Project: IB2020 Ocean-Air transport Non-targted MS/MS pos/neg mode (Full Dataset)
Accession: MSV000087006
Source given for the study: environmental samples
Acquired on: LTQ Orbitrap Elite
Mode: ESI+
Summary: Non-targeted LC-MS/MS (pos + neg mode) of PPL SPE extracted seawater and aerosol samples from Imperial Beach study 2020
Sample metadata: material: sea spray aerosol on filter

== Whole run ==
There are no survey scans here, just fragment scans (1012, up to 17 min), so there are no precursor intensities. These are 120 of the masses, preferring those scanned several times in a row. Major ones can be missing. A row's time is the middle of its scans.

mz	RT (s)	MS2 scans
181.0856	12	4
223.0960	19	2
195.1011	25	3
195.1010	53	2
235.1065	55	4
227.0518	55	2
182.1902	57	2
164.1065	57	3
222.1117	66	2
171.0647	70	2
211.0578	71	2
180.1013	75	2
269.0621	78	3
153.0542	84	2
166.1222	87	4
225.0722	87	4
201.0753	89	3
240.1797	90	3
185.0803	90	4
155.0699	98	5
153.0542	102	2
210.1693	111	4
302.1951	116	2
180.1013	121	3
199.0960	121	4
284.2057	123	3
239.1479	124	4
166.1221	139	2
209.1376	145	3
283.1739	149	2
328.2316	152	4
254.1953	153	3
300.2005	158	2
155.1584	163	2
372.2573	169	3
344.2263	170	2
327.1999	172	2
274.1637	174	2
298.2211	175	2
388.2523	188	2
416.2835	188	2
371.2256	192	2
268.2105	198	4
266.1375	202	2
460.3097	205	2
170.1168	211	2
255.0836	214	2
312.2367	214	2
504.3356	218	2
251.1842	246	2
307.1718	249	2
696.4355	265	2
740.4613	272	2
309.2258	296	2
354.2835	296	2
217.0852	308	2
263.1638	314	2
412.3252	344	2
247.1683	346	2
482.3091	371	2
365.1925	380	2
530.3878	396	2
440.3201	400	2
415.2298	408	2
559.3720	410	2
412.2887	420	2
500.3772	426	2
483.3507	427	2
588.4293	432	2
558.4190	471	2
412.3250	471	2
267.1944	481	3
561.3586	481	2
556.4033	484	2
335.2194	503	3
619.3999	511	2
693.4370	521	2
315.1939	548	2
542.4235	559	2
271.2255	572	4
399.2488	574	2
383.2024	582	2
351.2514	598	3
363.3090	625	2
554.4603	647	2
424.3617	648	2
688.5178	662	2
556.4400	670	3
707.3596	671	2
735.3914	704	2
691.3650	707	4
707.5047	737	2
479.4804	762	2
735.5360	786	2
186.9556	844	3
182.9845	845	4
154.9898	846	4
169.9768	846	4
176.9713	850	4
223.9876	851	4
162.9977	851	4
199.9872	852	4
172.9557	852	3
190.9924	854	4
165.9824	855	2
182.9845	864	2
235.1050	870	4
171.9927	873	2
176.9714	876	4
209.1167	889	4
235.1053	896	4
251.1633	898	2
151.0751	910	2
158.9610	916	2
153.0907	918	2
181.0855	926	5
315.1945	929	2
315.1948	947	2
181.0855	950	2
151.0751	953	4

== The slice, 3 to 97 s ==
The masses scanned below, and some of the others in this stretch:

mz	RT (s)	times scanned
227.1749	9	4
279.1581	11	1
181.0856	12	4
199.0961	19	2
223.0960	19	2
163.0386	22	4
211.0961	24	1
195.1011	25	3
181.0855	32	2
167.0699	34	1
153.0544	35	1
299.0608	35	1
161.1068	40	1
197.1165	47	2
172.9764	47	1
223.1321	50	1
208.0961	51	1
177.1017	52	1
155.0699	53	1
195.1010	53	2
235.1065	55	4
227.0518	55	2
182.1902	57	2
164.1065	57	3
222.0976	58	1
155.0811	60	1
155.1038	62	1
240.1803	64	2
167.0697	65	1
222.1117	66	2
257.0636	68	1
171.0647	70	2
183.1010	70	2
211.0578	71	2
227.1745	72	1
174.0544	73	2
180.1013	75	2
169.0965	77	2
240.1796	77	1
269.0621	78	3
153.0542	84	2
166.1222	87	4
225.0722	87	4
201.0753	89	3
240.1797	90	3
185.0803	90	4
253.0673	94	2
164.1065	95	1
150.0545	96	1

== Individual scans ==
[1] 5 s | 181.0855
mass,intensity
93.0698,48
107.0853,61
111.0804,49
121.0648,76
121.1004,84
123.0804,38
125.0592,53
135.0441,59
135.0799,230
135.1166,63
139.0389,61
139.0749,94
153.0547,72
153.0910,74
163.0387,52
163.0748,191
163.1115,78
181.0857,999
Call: C10H13O3+; most likely C10H12O3 as [M+H]+. No structure assigned.
Annotated peaks: 93.0698 = C7H9+ (loss of C3H4O3) | 107.0853 = C8H11+ (loss of C2H2O3) | 111.0804 = C7H11O+ (loss of C3H2O2) | 121.0648 = C8H9O+ (loss of C2H4O2) | 123.0804 = C8H11O+ (loss of C2H2O2) | 125.0592 = C7H9O2+ (loss of C3H4O) | 135.0441 = C8H7O2+ (loss of C2H6O) | 135.0799 = C9H11O+ (loss of CH2O2) | 139.0389 = C7H7O3+ (loss of C3H6) | 139.0749 = C8H11O2+ (loss of C2H2O) | 153.0547 = C8H9O3+ (loss of C2H4) | 153.0910 = C9H13O2+ (loss of CO) | 163.0748 = C10H11O2+ (loss of H2O) | 181.0857 = C10H13O3+ (precursor)

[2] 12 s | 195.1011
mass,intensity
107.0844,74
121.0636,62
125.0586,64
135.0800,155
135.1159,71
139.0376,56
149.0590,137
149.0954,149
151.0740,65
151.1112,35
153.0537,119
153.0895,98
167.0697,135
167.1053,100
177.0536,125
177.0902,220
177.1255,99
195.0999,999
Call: C11H15O3+; most likely C11H14O3 as [M+H]+. No structure assigned.
Annotated peaks: 107.0844 = C8H11+ (loss of C3H4O3) | 121.0636 = C8H9O+ (loss of C3H6O2) | 125.0586 = C7H9O2+ (loss of C4H6O) | 135.0800 = C9H11O+ (loss of C2H4O2) | 139.0376 = C7H7O3+ (loss of C4H8) | 149.0590 = C9H9O2+ (loss of C2H6O) | 149.0954 = C10H13O+ (loss of CH2O2) | 151.0740 = C9H11O2+ (loss of C2H4O) | 151.1112 = C10H15O+ (loss of CO2) | 153.0537 = C8H9O3+ (loss of C3H6) | 153.0895 = C9H13O2+ (loss of C2H2O) | 167.0697 = C9H11O3+ (loss of C2H4) | 167.1053 = C10H15O2+ (loss of CO) | 177.0902 = C11H13O2+ (loss of H2O) | 195.0999 = C11H15O3+ (precursor)

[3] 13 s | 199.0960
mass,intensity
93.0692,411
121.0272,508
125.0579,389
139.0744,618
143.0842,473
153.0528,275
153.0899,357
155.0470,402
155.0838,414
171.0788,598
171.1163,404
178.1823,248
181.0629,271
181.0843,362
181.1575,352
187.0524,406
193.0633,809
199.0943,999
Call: Tentative composition C10H15O4+.

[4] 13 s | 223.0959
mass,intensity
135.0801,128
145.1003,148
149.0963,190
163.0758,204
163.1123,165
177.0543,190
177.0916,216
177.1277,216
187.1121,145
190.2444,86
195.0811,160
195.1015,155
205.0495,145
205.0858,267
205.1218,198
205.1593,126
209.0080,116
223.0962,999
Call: Tentative composition C12H15O4+.

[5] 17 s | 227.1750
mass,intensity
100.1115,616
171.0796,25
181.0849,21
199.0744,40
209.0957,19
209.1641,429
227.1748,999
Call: C12H23N2O2+; most likely C12H22N2O2 as [M+H]+. No structure assigned. A better scan would help confirm this.
Annotated peaks: 100.1115 = C6H14N+ | 209.1641 = C12H21N2O+ (loss of H2O) | 227.1748 = C12H23N2O2+ (precursor)

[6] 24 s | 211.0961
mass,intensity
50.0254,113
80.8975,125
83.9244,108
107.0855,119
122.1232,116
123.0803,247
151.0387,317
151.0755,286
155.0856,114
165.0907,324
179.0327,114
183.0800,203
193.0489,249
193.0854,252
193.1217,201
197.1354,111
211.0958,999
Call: Tentative composition C11H15O4+.
Annotated peaks: 107.0855 = C8H11+ | 123.0803 = C8H11O+ (loss of C3H4O3) | 151.0387 = C8H7O3+ (loss of C3H8O) | 151.0755 = C9H11O2+ (loss of C2H4O2) | 165.0907 = C10H13O2+ (loss of CH2O2) | 193.0854 = C11H13O3+ (loss of H2O) | 211.0958 = C11H15O4+ (precursor)

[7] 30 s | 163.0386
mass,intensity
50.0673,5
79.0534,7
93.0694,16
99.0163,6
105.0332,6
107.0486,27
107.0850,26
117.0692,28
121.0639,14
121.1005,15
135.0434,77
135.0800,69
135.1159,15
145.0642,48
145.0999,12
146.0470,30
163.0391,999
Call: Tentative composition C9H7O3+. Possibly formed in the source.

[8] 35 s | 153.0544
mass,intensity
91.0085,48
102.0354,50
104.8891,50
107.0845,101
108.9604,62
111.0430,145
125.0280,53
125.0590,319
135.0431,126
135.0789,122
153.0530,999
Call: C8H9O3+; most likely C8H8O3 as [M+H]+. No structure assigned.
Ranked candidates for C8H8O3 [M+H]+: Ortho-Vanillin, COc1cccc(C=O)c1O 17% | 3-methyl-5-(2-oxopropylidene)furan-2-one, CC(=O)C=C1C=C(C)C(=O)O1 5% | 2-(4-methyl-5-oxofuran-2-ylidene)propanal, CC1=CC(=C(C)C=O)OC1=O 3% | other 75%
Annotated peaks: 111.0430 = C6H7O2+ (loss of C2H2O) | 125.0590 = C7H9O2+ (loss of CO) | 135.0431 = C8H7O2+ (loss of H2O) | 153.0530 = C8H9O3+ (precursor)

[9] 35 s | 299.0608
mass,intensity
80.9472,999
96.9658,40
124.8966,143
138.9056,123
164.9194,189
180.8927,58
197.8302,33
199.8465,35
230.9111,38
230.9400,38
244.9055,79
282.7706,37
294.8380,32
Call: Reads as inorganic or metal-containing ion.

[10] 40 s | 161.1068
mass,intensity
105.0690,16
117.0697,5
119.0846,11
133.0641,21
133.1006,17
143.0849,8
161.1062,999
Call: The ion is C10H13N2+.

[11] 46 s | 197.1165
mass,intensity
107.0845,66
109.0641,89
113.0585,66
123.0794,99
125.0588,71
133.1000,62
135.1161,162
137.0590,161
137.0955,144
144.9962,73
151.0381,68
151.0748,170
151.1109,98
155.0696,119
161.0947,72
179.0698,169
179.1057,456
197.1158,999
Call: Tentatively Loliolide, CC1(C)CC(O)CC2(C)OC(=O)C=C12 or a related isomer (C11H16O3, [M+H]+).
Ranked candidates for C11H16O3 [M+H]+: Loliolide, CC1(C)CC(O)CC2(C)OC(=O)C=C12 24% | other 76%
Annotated peaks: 107.0845 = C8H11+ (loss of C3H6O3) | 109.0641 = C7H9O+ (loss of C4H8O2) | 113.0585 = C6H9O2+ (loss of C5H8O) | 123.0794 = C8H11O+ (loss of C3H6O2) | 125.0588 = C7H9O2+ (loss of C4H8O) | 133.1000 = C10H13+ (loss of CH2O2 + H2O) | 135.1161 = C10H15+ (loss of CH2O3) | 137.0590 = C8H9O2+ (loss of C3H8O) | 137.0955 = C9H13O+ (loss of C2H4O2) | 151.0748 = C9H11O2+ (loss of C2H6O) | 151.1109 = C10H15O+ (loss of CH2O2) | 155.0696 = C8H11O3+ (loss of C3H6) | 161.0947 = C11H13O+ (loss of 2 H2O) | 179.1057 = C11H15O2+ (loss of H2O) | 197.1158 = C11H17O3+ (precursor)

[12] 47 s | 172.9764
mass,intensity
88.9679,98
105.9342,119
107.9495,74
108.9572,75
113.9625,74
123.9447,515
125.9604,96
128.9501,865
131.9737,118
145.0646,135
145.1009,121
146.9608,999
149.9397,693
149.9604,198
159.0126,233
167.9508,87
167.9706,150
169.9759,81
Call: Reads as inorganic or metal-containing ion.

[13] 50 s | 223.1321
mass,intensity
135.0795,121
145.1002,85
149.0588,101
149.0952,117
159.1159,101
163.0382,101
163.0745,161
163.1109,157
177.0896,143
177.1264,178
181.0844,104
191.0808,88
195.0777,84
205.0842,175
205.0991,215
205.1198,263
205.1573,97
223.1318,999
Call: The ion is C13H19O3+.
Annotated peaks: 135.0795 = C9H11O+ (loss of C4H8O2) | 145.1002 = C11H13+ (loss of C2H6O3) | 149.0588 = C9H9O2+ (loss of C4H10O) | 149.0952 = C10H13O+ (loss of C3H6O2) | 159.1159 = C12H15+ (loss of CH2O2 + H2O) | 163.0745 = C10H11O2+ (loss of C3H8O) | 163.1109 = C11H15O+ (loss of C2H4O2) | 177.0896 = C11H13O2+ (loss of C2H6O) | 177.1264 = C12H17O+ (loss of CH2O2) | 181.0844 = C10H13O3+ (loss of C3H6) | 223.1318 = C13H19O3+ (precursor)

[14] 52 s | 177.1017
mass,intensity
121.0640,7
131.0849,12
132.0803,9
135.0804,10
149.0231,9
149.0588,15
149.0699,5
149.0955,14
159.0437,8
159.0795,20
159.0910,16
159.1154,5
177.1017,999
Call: Tentative composition C10H13N2O+.

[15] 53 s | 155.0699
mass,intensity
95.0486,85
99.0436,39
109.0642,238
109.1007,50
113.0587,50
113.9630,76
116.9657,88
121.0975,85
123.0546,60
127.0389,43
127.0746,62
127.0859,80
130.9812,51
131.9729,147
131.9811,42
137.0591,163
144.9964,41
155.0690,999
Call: Mass differences fit H2O to 137.0591, CO to 127.0746, CH2O2 to 109.0642, C2H4O2 to 95.0486. Fragments with one fitting formula: 137.0591 C8H9O2+, 127.0746 C7H11O2+, 123.0546 C6H7N2O+, 113.0587 C6H9O2+, 109.0642 C7H9O+, 99.0436 C5H7O2+, 95.0486 C6H7O+.

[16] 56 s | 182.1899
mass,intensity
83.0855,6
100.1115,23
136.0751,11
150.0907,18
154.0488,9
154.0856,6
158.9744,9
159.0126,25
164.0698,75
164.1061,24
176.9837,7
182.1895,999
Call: Tentative composition C12H24N+.

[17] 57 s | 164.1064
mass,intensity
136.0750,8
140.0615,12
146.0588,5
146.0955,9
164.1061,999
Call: C10H14NO+; most likely C10H13NO as [M+H]+. No structure assigned.
Annotated peaks: 136.0750 = C8H10NO+ (loss of C2H4) | 146.0955 = C10H12N+ (loss of H2O) | 164.1061 = C10H14NO+ (precursor)

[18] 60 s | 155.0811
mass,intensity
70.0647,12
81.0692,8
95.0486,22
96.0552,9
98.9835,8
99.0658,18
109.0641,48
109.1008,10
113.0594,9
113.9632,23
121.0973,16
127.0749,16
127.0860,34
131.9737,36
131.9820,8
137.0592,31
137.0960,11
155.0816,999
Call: Tentative composition C7H11N2O2+.

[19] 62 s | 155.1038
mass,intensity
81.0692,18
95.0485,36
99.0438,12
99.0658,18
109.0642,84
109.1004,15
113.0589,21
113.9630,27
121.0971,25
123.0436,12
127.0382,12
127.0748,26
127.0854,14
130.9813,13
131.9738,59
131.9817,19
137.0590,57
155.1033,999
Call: Fragments with one fitting formula: 121.0971 C4H13N2O2+, 109.0642 C7H9O+, 99.0658 C3H7N4+, 95.0485 C6H7O+, 81.0692 C6H9+.

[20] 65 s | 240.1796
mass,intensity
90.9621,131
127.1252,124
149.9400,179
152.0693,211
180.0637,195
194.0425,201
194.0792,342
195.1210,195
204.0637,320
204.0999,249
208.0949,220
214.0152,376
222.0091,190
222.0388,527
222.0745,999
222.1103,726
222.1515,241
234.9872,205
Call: The ion is C10H26NO5+. A better scan would help confirm this.

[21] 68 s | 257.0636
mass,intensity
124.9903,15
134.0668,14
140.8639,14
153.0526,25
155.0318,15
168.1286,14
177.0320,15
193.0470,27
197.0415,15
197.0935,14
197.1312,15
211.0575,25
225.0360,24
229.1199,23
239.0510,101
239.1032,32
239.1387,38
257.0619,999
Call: Mass differences fit CH2O2 to 211.0575, C2H4O2 to 197.0415, CH2O2 + H2O to 193.0470.

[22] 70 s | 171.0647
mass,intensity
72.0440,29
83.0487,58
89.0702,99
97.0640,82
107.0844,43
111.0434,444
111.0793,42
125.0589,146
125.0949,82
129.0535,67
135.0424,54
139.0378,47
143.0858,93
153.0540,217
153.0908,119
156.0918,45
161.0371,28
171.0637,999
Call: C8H11O4+; most likely C8H10O4 as [M+H]+. No structure assigned.
Annotated peaks: 83.0487 = C5H7O+ (loss of C3H4O3) | 97.0640 = C6H9O+ (loss of C2H2O3) | 111.0434 = C6H7O2+ (loss of C2H4O2) | 125.0589 = C7H9O2+ (loss of CH2O2) | 129.0535 = C6H9O3+ (loss of C2H2O) | 135.0424 = C8H7O2+ (loss of 2 H2O) | 139.0378 = C7H7O3+ (loss of CH4O) | 153.0540 = C8H9O3+ (loss of H2O) | 171.0637 = C8H11O4+ (precursor)

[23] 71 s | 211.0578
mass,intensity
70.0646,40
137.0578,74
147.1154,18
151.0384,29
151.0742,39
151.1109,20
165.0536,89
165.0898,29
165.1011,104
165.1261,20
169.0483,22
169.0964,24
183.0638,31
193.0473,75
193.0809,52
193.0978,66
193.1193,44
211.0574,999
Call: Mass differences fit H2O to 193.0473, CO to 183.0638, CH2O2 to 165.0536, C2H2O3 to 137.0578.

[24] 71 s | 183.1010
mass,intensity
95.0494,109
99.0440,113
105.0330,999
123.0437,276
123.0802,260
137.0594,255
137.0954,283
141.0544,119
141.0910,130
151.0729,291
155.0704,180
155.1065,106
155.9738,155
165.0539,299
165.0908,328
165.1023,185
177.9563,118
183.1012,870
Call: C10H15O3+; most likely C10H14O3 as [M+H]+. No structure assigned.
Annotated peaks: 95.0494 = C6H7O+ (loss of C4H8O2) | 99.0440 = C5H7O2+ (loss of C5H8O) | 105.0330 = C7H5O+ | 123.0437 = C7H7O2+ (loss of C3H8O) | 123.0802 = C8H11O+ (loss of C2H4O2) | 137.0594 = C8H9O2+ (loss of C2H6O) | 137.0954 = C9H13O+ (loss of CH2O2) | 141.0544 = C7H9O3+ (loss of C3H6) | 141.0910 = C8H13O2+ (loss of C2H2O) | 155.0704 = C8H11O3+ (loss of C2H4) | 155.1065 = C9H15O2+ (loss of CO) | 165.0908 = C10H13O2+ (loss of H2O) | 183.1012 = C10H15O3+ (precursor)

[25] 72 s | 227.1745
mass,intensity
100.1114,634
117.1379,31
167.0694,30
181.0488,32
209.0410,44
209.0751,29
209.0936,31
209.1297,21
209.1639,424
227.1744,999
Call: C12H23N2O2+; most likely C12H22N2O2 as [M+H]+. No structure assigned. A better scan would help confirm this.
Annotated peaks: 100.1114 = C6H14N+ | 117.1379 = C6H17N2+ | 209.1639 = C12H21N2O+ (loss of H2O) | 227.1744 = C12H23N2O2+ (precursor)

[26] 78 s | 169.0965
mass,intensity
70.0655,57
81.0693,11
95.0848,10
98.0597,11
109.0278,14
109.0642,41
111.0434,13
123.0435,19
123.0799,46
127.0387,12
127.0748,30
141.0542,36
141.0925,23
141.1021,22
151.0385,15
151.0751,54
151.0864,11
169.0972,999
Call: C8H13N2O2+; most likely C8H12N2O2 as [M+H]+. No structure assigned.
Ranked candidates for C8H12N2O2 [M+H]+: Cyclo(-Ala-Pro), CC1N=C(O)C2CCCN2C1=O 47% | other 53%
Annotated peaks: 70.0655 = C4H8N+ (loss of C4H5NO2) | 81.0693 = C6H9+ (loss of C2H4N2O2) | 95.0848 = C7H11+ (loss of CH2N2O2) | 98.0597 = C5H8NO+ (loss of C3H5NO) | 109.0278 = C6H5O2+ (loss of C2H8N2) | 109.0642 = C7H9O+ (loss of CH4N2O) | 111.0434 = C6H7O2+ (loss of C2H6N2) | 123.0435 = C7H7O2+ (loss of CH6N2) | 127.0748 = C7H11O2+ (loss of CH2N2) | 141.1021 = C7H13N2O+ (loss of CO) | 151.0864 = C8H11N2O+ (loss of H2O) | 169.0972 = C8H13N2O2+ (precursor)

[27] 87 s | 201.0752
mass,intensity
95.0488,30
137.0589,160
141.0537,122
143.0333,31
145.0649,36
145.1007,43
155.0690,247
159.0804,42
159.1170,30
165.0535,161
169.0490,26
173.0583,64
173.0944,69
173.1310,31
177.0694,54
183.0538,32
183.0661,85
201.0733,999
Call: Mass differences fit 2 H2O to 165.0535, CH2O2 to 155.0690, C2H4O2 to 141.0537, CH2O2 + H2O to 137.0589. Fragments with one fitting formula: 169.0490 C8H9O4+, 143.0333 C6H7O4+, 141.0537 C7H9O3+, 95.0488 C6H7O+.

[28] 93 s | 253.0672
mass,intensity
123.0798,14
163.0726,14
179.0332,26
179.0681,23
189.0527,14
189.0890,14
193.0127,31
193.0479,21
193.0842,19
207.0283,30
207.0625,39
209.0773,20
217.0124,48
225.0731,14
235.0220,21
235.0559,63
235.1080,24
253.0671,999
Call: C10H14NaO6+; most likely C10H14O6 as [M+Na]+. No structure assigned.

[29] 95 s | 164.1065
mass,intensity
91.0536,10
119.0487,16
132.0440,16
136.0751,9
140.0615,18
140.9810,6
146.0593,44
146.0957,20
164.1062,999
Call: C10H14NO+; most likely C10H13NO as [M+H]+. No structure assigned.

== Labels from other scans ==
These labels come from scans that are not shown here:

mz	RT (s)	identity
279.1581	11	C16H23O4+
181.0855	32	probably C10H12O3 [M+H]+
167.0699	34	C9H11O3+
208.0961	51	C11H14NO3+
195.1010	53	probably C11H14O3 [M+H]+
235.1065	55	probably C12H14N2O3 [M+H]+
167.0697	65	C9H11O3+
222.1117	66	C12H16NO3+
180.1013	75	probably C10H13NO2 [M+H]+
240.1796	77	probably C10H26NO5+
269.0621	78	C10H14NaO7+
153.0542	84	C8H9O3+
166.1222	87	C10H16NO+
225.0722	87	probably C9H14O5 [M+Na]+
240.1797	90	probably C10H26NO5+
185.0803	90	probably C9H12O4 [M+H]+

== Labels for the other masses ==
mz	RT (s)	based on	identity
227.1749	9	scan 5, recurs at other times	probably C12H22N2O2 [M+H]+ (perhaps background, or a peak's tail)
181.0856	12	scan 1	probably C10H12O3 [M+H]+
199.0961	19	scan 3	tentatively C10H15O4+
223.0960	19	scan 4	tentatively C12H15O4+
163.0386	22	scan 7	tentatively C9H7O3+
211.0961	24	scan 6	tentatively C11H15O4+
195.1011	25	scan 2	probably C11H14O3 [M+H]+
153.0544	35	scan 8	probably C8H8O3 [M+H]+
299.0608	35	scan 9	probably an inorganic or metal-containing ion
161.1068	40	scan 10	probably C10H13N2+
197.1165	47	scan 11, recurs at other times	tentatively Loliolide or an isomer, C11H16O3 [M+H]+ (perhaps background, or a peak's tail)
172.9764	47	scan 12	probably an inorganic or metal-containing ion
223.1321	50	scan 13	C13H19O3+
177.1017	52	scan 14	tentatively C10H13N2O+
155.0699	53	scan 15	no label
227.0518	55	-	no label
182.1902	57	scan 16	tentatively C12H24N+
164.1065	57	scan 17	probably C10H13NO [M+H]+
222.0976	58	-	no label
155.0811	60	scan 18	tentatively C7H11N2O2+
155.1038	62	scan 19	no label
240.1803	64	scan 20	probably C10H26NO5+
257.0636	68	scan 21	no label
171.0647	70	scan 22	probably C8H10O4 [M+H]+
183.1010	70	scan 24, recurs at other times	probably C10H14O3 [M+H]+ (perhaps background, or a peak's tail)
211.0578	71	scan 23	no label
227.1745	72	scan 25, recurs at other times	probably C12H22N2O2 [M+H]+ (perhaps background, or a peak's tail)
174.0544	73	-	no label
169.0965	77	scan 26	probably C8H12N2O2 [M+H]+
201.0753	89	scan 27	no label
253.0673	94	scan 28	probably C10H14O6 [M+Na]+
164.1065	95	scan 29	probably C10H13NO [M+H]+
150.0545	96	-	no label